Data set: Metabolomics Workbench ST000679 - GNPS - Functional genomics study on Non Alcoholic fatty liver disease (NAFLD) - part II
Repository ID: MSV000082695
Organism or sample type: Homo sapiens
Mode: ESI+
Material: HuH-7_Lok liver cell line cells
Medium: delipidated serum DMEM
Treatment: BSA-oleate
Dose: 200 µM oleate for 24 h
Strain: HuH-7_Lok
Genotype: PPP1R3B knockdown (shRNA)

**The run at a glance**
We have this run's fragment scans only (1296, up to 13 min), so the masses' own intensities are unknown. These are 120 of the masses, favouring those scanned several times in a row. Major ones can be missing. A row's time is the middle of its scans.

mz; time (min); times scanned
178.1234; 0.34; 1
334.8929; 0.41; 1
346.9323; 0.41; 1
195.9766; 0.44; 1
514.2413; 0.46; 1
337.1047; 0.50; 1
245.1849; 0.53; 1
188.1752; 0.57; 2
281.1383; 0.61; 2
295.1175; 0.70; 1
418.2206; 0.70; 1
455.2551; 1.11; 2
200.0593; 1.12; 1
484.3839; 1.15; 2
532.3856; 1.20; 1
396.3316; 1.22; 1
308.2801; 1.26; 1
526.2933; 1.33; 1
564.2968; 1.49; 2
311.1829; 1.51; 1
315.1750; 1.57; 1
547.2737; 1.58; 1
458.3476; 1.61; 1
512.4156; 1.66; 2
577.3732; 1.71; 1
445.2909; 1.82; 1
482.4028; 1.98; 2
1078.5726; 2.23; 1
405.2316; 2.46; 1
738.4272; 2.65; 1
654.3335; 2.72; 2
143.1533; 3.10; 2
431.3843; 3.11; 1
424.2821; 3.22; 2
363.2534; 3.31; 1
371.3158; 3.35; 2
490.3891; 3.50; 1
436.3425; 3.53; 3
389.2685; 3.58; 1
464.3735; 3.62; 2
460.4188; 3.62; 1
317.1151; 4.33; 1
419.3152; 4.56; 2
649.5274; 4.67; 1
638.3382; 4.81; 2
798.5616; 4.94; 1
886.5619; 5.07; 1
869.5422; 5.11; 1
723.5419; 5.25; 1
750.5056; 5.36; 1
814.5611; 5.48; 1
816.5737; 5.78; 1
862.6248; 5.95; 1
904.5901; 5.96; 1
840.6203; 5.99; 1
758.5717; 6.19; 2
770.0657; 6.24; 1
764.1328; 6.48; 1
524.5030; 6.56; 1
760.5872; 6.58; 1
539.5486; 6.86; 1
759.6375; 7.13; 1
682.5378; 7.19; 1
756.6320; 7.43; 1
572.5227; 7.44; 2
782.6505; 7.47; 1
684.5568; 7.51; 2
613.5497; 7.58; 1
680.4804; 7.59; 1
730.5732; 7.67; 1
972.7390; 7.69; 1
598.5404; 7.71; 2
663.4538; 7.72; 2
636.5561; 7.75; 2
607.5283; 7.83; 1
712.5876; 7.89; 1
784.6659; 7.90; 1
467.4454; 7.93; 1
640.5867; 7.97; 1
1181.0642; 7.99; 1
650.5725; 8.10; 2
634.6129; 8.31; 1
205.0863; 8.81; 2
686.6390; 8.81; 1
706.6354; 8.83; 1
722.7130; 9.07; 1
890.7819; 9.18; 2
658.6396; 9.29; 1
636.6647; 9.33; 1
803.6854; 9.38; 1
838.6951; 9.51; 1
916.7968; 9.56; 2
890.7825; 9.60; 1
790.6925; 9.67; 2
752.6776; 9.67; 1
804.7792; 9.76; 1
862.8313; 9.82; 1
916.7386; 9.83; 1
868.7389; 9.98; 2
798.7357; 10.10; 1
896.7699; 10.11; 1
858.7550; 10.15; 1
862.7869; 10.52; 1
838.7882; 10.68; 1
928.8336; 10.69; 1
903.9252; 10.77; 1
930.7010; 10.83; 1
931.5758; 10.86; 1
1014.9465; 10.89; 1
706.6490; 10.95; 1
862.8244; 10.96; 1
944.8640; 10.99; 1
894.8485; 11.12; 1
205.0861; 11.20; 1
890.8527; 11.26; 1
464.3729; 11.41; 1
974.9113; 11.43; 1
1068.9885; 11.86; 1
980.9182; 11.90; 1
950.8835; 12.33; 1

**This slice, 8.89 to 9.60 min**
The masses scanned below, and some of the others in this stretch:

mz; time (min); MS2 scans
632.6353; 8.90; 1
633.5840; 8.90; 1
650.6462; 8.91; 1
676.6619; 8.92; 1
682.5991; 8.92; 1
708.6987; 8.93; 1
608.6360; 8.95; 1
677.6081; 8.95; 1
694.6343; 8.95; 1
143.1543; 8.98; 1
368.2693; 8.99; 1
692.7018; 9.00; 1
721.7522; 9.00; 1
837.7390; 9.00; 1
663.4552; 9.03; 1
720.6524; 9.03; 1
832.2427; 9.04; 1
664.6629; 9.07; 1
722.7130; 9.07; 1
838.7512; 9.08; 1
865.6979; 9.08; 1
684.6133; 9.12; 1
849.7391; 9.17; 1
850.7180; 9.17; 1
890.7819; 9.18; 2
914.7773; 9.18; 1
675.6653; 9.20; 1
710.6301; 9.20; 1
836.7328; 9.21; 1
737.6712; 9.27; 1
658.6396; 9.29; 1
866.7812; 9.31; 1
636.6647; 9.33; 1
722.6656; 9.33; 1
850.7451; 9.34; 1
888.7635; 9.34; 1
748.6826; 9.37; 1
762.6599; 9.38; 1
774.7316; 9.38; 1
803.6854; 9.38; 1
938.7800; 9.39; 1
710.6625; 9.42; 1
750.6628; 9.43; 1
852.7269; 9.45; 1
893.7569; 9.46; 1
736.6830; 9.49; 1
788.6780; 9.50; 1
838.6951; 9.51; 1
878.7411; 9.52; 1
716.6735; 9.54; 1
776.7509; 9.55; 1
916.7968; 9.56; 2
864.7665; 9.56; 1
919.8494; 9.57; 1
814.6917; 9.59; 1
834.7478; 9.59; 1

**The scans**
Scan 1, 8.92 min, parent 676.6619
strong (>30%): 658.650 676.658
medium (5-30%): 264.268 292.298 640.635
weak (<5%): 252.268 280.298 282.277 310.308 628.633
Tentatively the lipid Cer 44:2;O2 (C44H85NO3, [M+H]+). Estimated probability 0.99.
Peak formulas, by exact mass: m/z 264.268 C18H34N+; m/z 292.298 C20H38N+; m/z 658.650 C44H84NO2+ loss of H2O; m/z 676.658 C44H86NO3+ precursor

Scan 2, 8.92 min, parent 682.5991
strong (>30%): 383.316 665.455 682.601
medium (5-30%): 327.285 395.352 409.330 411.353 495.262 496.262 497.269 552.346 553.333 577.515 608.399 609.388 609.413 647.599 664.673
The ion is C41H80NO6+. A better scan would help confirm this.

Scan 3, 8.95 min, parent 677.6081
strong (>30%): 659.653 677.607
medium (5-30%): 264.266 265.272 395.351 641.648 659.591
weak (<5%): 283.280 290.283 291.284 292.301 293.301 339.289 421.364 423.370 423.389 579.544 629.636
Ion formula probably C43H81O5+. Some main peaks are unassigned, so the spectrum may be mixed.

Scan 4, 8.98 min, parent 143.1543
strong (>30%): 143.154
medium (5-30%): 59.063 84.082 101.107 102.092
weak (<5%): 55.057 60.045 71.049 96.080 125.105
Likely formula C8H18N2 ([M+H]+, ion C8H19N2+). Estimated probability 0.87. Likely class: Organonitrogen compounds.
Peak formulas, by exact mass: m/z 84.082 C5H10N+ loss of C3H9N; m/z 101.107 C5H13N2+ loss of C3H6; m/z 143.154 C8H19N2+ precursor
Possible structures for C8H18N2 [M+H]+ (probability): N,N'-di(propan-2-yl)ethene-1,2-diamine, CC(C)NC=CNC(C)C: 0.06; N,N'-di(propan-2-yl)ethanimidamide, CC(=NC(C)C)NC(C)C: 0.06; other: 0.88

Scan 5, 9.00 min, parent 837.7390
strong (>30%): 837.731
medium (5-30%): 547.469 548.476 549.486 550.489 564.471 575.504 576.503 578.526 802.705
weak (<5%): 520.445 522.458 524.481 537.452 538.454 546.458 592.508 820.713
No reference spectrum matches. No formula scored well. Neutral losses: NH3 to 820.713, H2O + NH3 to 802.705.

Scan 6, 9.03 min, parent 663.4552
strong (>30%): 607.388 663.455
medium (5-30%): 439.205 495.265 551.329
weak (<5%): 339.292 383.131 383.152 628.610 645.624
[M+H]+ of C42H63O4P; probably Tris(2,4-di-tert-butylphenyl)phosphate, CC(C)(C)c1ccc(OP(=O)(Oc2ccc(C(C)(C)C)cc2C(C)(C)C)Oc2ccc(C(C)(C)C)cc2C(C)(C)C)c(C(C)(C)C)c1 or a near isomer. Estimated probability 0.74. Likely class: Organic phosphoric acids and derivatives.
Peak formulas, by exact mass: m/z 439.205 C26H32O4P+; m/z 495.265 C30H40O4P+ loss of C12H24; m/z 551.329 C34H48O4P+ loss of C8H16; m/z 607.388 C38H56O4P+ loss of C4H8; m/z 663.455 C42H64O4P+ precursor
Possible structures for C42H63O4P [M+H]+ (probability): Tris(2,4-di-tert-butylphenyl)phosphate, CC(C)(C)c1ccc(OP(=O)(Oc2ccc(C(C)(C)C)cc2C(C)(C)C)Oc2ccc(C(C)(C)C)cc2C(C)(C)C)c(C(C)(C)C)c1: 0.39; tris(3,5-ditert-butylphenyl) phosphate, CC(C)(C)c1cc(OP(=O)(Oc2cc(C(C)(C)C)cc(C(C)(C)C)c2)Oc2cc(C(C)(C)C)cc(C(C)(C)C)c2)cc(C(C)(C)C)c1: 0.04; other: 0.57

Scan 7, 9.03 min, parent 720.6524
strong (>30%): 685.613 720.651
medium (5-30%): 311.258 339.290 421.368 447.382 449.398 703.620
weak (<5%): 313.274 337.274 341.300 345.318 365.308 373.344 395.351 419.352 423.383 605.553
Ion formula probably C45H86NO5+.
Peak formulas, by exact mass: m/z 311.258 C19H35O3+; m/z 313.274 C19H37O3+; m/z 339.290 C21H39O3+; m/z 421.368 C27H49O3+; m/z 423.383 C27H51O3+; m/z 447.382 C29H51O3+; m/z 449.398 C29H53O3+; m/z 685.613 C45H81O4+ loss of H2O + NH3; m/z 703.620 C45H83O5+ loss of NH3; m/z 720.651 C45H86NO5+ precursor

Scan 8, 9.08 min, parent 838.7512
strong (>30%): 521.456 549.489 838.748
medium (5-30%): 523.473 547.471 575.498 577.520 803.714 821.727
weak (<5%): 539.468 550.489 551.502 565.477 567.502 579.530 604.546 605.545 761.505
Likely formula C51H96O7 ([M+NH4]+, ion C51H100NO7+). Estimated probability 0.94. Likely class: Glycerolipids.
Peak formulas, by exact mass: m/z 521.456 C33H61O4+; m/z 523.473 C33H63O4+; m/z 549.489 C35H65O4+; m/z 551.502 C35H67O4+; m/z 577.520 C37H69O4+; m/z 803.714 C51H95O6+ loss of H2O + NH3; m/z 821.727 C51H97O7+ loss of NH3; m/z 838.748 C51H100NO7+ precursor

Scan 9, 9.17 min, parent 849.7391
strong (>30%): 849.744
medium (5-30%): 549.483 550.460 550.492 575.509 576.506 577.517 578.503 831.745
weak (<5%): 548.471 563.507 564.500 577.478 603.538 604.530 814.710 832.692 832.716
Ion formula probably C52H98NO7+. What was isolated is the M+1 isotope of that ion. Estimated probability 0.65.

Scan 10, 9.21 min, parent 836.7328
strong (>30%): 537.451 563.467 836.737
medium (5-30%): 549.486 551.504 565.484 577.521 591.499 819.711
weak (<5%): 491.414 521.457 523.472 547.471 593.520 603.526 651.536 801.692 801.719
Likely formula C51H94O7 ([M+NH4]+, ion C51H98NO7+). Estimated probability 0.98. Likely class: Glycerolipids.
Peak formulas, by exact mass: m/z 523.472 C33H63O4+; m/z 537.451 C33H61O5+; m/z 549.486 C35H65O4+; m/z 551.504 C35H67O4+; m/z 563.467 C35H63O5+; m/z 565.484 C35H65O5+; m/z 577.521 C37H69O4+; m/z 591.499 C37H67O5+; m/z 819.711 C51H95O7+ loss of NH3; m/z 836.737 C51H98NO7+ precursor

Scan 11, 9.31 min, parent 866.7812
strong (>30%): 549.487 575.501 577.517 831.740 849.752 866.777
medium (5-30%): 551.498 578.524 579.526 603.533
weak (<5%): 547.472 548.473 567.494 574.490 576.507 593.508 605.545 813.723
Likely formula C53H100O7 ([M+NH4]+, ion C53H104NO7+). Estimated probability 0.98. Likely class: Glycerolipids.
Peak formulas, by exact mass: m/z 549.487 C35H65O4+; m/z 577.517 C37H69O4+; m/z 831.740 C53H99O6+ loss of H2O + NH3; m/z 849.752 C53H101O7+ loss of NH3; m/z 866.777 C53H104NO7+ precursor

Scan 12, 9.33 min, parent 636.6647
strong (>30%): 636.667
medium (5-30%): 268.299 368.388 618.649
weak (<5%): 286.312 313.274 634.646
The ion is C42H86NO2+. Estimated probability 1.00.
Peak formulas, by exact mass: m/z 268.299 C18H38N+; m/z 286.312 C18H40NO+; m/z 368.388 C24H50NO+; m/z 636.667 C42H86NO2+ precursor

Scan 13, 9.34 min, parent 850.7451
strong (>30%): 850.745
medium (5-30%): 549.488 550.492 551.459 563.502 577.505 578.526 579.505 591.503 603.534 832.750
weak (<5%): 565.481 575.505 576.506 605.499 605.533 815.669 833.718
Likely formula C52H96O7 ([M+NH4]+, ion C52H100NO7+). Estimated probability 0.85. Likely class: Glycerolipids.
Peak formulas, by exact mass: m/z 549.488 C35H65O4+; m/z 563.502 C36H67O4+; m/z 565.481 C35H65O5+; m/z 575.505 C37H67O4+; m/z 577.505 C33H69O7+; m/z 603.534 C39H71O4+; m/z 605.533 C35H73O7+; m/z 833.718 C52H97O7+ loss of NH3; m/z 850.745 C52H100NO7+ precursor

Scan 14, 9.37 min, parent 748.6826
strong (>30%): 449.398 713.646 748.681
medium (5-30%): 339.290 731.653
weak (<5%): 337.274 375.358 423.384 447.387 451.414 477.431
diacylglycerol; DG 18:1_26:2; C47H86O5; [M+NH4]+.
Peak formulas, by exact mass: m/z 337.274 C21H37O3+; m/z 339.290 C21H39O3+; m/z 449.398 C29H53O3+; m/z 451.414 C29H55O3+; m/z 713.646 C47H85O4+ loss of H2O + NH3; m/z 731.653 C47H87O5+ loss of NH3; m/z 748.681 C47H90NO5+ precursor

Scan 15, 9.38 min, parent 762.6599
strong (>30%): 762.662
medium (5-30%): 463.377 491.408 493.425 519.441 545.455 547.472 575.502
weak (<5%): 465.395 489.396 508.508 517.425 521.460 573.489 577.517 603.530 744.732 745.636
Lipid: TG 44:3 (C47H84O6, [M+NH4]+). Only the total of carbons and double bonds is known.
Peak formulas, by exact mass: m/z 463.377 C29H51O4+; m/z 465.395 C29H53O4+; m/z 489.396 C31H53O4+; m/z 491.408 C31H55O4+; m/z 493.425 C31H57O4+; m/z 508.508 C33H66NO2+; m/z 517.425 C33H57O4+; m/z 519.441 C33H59O4+; m/z 521.460 C33H61O4+; m/z 545.455 C35H61O4+; m/z 547.472 C35H63O4+; m/z 573.489 C37H65O4+ loss of C10H23NO2; m/z 575.502 C37H67O4+ loss of C10H21NO2; m/z 577.517 C37H69O4+ loss of C10H19NO2; m/z 745.636 C47H85O6+ loss of NH3; m/z 762.662 C47H88NO6+ precursor

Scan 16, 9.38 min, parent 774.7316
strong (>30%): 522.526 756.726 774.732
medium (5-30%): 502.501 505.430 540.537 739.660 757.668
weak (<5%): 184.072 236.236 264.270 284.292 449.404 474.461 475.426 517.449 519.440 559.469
Likely formula C50H95NO4 ([M+H]+, ion C50H96NO4+). A better scan would help confirm this. Estimated probability 0.76.
Peak formulas, by exact mass: m/z 264.270 C18H34N+; m/z 502.501 C34H64NO+; m/z 519.440 C33H59O4+; m/z 522.526 C34H68NO2+; m/z 540.537 C34H70NO3+; m/z 756.726 C50H94NO3+ loss of H2O; m/z 774.732 C50H96NO4+ precursor

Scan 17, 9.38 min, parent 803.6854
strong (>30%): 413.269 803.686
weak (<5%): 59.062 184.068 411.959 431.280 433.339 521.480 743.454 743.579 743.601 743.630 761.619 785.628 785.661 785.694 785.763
Ion formula probably C49H91N2O6+. This ion alone may not settle the call. Estimated probability 0.80.
Peak formulas, by exact mass: m/z 413.269 C26H37O4+; m/z 803.686 C49H91N2O6+ precursor

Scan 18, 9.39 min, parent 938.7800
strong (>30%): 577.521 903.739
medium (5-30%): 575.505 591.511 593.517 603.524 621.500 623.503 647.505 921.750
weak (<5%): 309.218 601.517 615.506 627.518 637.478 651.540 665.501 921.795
The ion is C57H105NNaO7+. This ion alone may not settle the call. Estimated probability 0.95.
Peak formulas, by exact mass: m/z 309.218 C20H30NaO+; m/z 575.505 C37H67O4+; m/z 577.521 C37H69O4+; m/z 591.511 C39H68NaO2+; m/z 593.517 C37H69O5+; m/z 623.503 C39H68NaO4+; m/z 637.478 C39H66NaO5+; m/z 921.750 C57H102NaO7+ loss of NH3

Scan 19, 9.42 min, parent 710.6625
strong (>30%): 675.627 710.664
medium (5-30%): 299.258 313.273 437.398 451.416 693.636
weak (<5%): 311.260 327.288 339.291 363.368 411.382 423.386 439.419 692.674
Fragments are those of a diacylglycerol. Mass fits DG 41:1, C44H84O5, as [M+NH4]+. Only the total of carbons and double bonds is known.
Peak formulas, by exact mass: m/z 299.258 C18H35O3+; m/z 313.273 C19H37O3+; m/z 411.382 C26H51O3+; m/z 437.398 C28H53O3+; m/z 451.416 C29H55O3+; m/z 675.627 C44H83O4+ loss of H2O + NH3; m/z 693.636 C44H85O5+ loss of NH3; m/z 710.664 C44H88NO5+ precursor

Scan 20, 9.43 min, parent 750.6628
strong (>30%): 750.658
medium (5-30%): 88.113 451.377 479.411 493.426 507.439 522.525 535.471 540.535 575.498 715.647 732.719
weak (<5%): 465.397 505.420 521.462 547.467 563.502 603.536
The ion is C46H88NO6+. Estimated probability 0.99. Likely class: Glycerolipids.
Peak formulas, by exact mass: m/z 451.377 C28H51O4+; m/z 479.411 C30H55O4+; m/z 493.426 C31H57O4+; m/z 507.439 C32H59O4+; m/z 522.525 C34H68NO2+; m/z 535.471 C34H63O4+; m/z 540.535 C34H70NO3+; m/z 563.502 C36H67O4+ loss of C10H21NO2; m/z 603.536 C39H71O4+ loss of C7H17NO2; m/z 715.647 C46H85NO4+•; m/z 750.658 C46H88NO6+ precursor

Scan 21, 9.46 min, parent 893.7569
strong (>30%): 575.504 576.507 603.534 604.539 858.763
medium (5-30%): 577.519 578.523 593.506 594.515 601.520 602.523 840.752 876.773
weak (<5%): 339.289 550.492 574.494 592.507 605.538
Ion formula probably C56H102NaO6+.

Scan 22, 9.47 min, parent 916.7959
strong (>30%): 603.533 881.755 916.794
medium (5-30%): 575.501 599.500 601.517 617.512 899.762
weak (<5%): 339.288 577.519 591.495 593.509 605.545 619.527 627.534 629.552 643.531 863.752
C57H102O7, [M+NH4]+: TG 54:4;O or an isomer (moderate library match). Sum composition; the individual chains are not resolved. Compound class: triacylglycerol.
Peak formulas, by exact mass: m/z 339.288 C21H39O3+; m/z 599.500 C39H67O4+; m/z 601.517 C39H69O4+; m/z 603.533 C39H71O4+; m/z 617.512 C39H69O5+; m/z 863.752 C57H99O5+ loss of 2 H2O + NH3; m/z 881.755 C57H101O6+ loss of H2O + NH3; m/z 916.794 C57H106NO7+ precursor

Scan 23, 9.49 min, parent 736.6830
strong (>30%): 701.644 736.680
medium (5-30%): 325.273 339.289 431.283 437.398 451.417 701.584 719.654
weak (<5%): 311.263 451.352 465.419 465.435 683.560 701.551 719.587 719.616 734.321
[M+NH4]+ of DG 43:2, C46H86O5 (rule-based lipid annotation). Only the total of carbons and double bonds is known.
Peak formulas, by exact mass: m/z 325.273 C20H37O3+; m/z 339.289 C21H39O3+; m/z 437.398 C28H53O3+; m/z 451.417 C29H55O3+; m/z 701.644 C46H85O4+ loss of H2O + NH3; m/z 719.654 C46H87O5+ loss of NH3; m/z 736.680 C46H90NO5+ precursor

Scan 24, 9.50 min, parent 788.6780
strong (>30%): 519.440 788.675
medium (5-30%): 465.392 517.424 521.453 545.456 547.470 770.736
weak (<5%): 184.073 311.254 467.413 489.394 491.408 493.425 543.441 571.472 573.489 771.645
Level 3: TG 46:4 | C49H86O6 | [M+NH4]+.
Peak formulas, by exact mass: m/z 465.392 C29H53O4+; m/z 489.394 C31H53O4+; m/z 491.408 C31H55O4+; m/z 493.425 C31H57O4+; m/z 517.424 C33H57O4+; m/z 519.440 C33H59O4+; m/z 543.441 C35H59O4+; m/z 545.456 C35H61O4+; m/z 547.470 C35H63O4+; m/z 571.472 C37H63O4+; m/z 573.489 C37H65O4+; m/z 771.645 C49H87O6+ loss of NH3; m/z 788.675 C49H90NO6+ precursor

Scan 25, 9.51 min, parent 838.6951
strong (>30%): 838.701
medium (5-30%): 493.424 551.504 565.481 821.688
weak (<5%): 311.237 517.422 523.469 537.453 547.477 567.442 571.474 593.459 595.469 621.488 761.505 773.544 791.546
Formula only (level 4): ion C53H92NO6+; adduct uncertain.
Peak formulas, by exact mass: m/z 311.237 C22H31O+; m/z 493.424 C31H57O4+; m/z 523.469 C33H63O4+; m/z 537.453 C33H61O5+; m/z 551.504 C35H67O4+; m/z 565.481 C35H65O5+; m/z 567.442 C37H59O4+; m/z 571.474 C37H63O4+; m/z 593.459 C39H61O4+; m/z 595.469 C39H63O4+; m/z 621.488 C41H65O4+; m/z 821.688 C53H91NO5+•; m/z 838.701 C53H92NO6+ precursor

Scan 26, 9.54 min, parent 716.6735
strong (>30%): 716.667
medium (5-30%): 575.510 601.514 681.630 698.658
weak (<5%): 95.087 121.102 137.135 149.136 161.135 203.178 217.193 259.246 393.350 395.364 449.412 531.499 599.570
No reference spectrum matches. Candidate ion formulas, none certain: C50H86NO+, score 0.35. Low-mass fragments fit 121.102 C9H13+.

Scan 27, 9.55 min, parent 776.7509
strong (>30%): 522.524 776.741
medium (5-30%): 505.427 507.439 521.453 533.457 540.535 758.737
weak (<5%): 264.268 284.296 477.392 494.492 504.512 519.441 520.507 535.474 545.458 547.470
Tentatively CCCCCCCCCCCCCC=CC(O)C(COC(=O)CCCCCCCCCCCCCCC)NC(=O)CCCCCCCCCCCCCCC or a related isomer (C50H97NO4, [M+H]+). Estimated probability 0.63. Likely class: Fatty Acyls. A better scan would help confirm this.
Peak formulas, by exact mass: m/z 264.268 C18H34N+; m/z 284.296 C18H38NO+; m/z 494.492 C32H64NO2+; m/z 504.512 C34H66NO+; m/z 507.439 C32H59O4+; m/z 520.507 C34H66NO2+; m/z 522.524 C34H68NO2+; m/z 535.474 C34H63O4+; m/z 540.535 C34H70NO3+; m/z 758.737 C50H96NO3+ loss of H2O; m/z 776.741 C50H98NO4+ precursor

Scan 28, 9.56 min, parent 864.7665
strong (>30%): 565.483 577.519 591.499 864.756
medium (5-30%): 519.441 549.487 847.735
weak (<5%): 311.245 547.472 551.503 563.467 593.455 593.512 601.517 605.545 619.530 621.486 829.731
Ion formula probably C53H102NO7+.
Peak formulas, by exact mass: m/z 519.441 C33H59O4+; m/z 549.487 C35H65O4+; m/z 551.503 C35H67O4+; m/z 563.467 C35H63O5+; m/z 565.483 C35H65O5+; m/z 577.519 C37H69O4+; m/z 591.499 C37H67O5+; m/z 593.512 C37H69O5+; m/z 619.530 C39H71O5+; m/z 847.735 C53H99O7+ loss of NH3; m/z 864.756 C53H102NO7+ precursor

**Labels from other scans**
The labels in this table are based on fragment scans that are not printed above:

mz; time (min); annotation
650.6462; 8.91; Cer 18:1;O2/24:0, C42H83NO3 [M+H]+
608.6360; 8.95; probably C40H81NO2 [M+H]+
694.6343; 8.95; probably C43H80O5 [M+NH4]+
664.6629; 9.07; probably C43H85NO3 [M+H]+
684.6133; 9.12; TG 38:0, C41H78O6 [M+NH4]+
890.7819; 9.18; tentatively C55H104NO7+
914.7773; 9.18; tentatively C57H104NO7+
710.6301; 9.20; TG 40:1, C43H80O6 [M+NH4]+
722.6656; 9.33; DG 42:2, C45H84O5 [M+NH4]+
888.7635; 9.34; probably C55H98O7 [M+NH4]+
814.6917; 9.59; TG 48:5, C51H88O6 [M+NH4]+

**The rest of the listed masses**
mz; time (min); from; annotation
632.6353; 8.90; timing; probably [M+H-H2O]+ of the molecule that gives 650.6462 (Cer 18:1;O2/24:0)
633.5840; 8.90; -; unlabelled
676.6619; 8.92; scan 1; tentatively Cer 44:2;O2, C44H85NO3 [M+H]+
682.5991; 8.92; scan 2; probably C41H80NO6+
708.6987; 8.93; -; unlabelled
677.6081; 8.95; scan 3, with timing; probably [M+H]+ of the molecule that gives 694.6343 (C43H80O5)
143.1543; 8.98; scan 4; probably C8H18N2 [M+H]+
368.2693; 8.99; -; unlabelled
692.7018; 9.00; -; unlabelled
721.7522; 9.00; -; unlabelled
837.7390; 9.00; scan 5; unlabelled
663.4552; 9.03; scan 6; likely Tris(2,4-di-tert-butylphenyl)phosphate or an isomer, C42H63O4P [M+H]+, usually a lab contaminant
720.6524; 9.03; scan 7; tentatively C45H86NO5+
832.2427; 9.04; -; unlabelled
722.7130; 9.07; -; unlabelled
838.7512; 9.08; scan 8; probably C51H96O7 [M+NH4]+
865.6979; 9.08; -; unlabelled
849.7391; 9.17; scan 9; perhaps an isotope peak of C52H98NO7+
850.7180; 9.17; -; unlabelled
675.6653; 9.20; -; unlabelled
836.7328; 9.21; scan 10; probably C51H94O7 [M+NH4]+
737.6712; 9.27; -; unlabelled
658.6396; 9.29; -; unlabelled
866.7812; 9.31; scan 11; probably C53H100O7 [M+NH4]+
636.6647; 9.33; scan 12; C42H86NO2+
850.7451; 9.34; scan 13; probably C52H96O7 [M+NH4]+
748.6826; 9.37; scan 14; DG 18:1_26:2, C47H86O5 [M+NH4]+
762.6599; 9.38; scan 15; TG 44:3, C47H84O6 [M+NH4]+
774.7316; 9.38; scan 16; probably C50H95NO4 [M+H]+
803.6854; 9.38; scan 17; tentatively C49H91N2O6+
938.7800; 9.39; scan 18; probably C57H105NNaO7+
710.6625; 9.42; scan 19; DG 41:1, C44H84O5 [M+NH4]+
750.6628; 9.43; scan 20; C46H88NO6+
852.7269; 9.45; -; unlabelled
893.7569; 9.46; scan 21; tentatively C56H102NaO6+
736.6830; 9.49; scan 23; DG 43:2, C46H86O5 [M+NH4]+
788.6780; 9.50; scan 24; TG 46:4, C49H86O6 [M+NH4]+
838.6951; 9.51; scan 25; C53H92NO6+
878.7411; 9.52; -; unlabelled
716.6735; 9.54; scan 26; unlabelled
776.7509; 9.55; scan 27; tentatively CCCCCCCCCCCCCC=CC(O)C(COC(=O)CCCCCCCCCCCCCCC)NC(=O)CCCCCCCCCCCCCCC or an isomer, C50H97NO4 [M+H]+
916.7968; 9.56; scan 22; tentatively TG 54:4;O or an isomer, C57H102O7 [M+NH4]+
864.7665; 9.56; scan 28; tentatively C53H102NO7+
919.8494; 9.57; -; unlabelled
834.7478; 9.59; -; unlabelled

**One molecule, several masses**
- At 8.91 min, 2 masses probably come from one molecule, Cer 18:1;O2/24:0 (C42H83NO3): 650.6462 [M+H]+ and 632.6353 [M+H-H2O]+.
- At 8.95 min, 2 masses probably come from one molecule, C43H80O5: 694.6343 [M+NH4]+ and 677.6081 [M+H]+.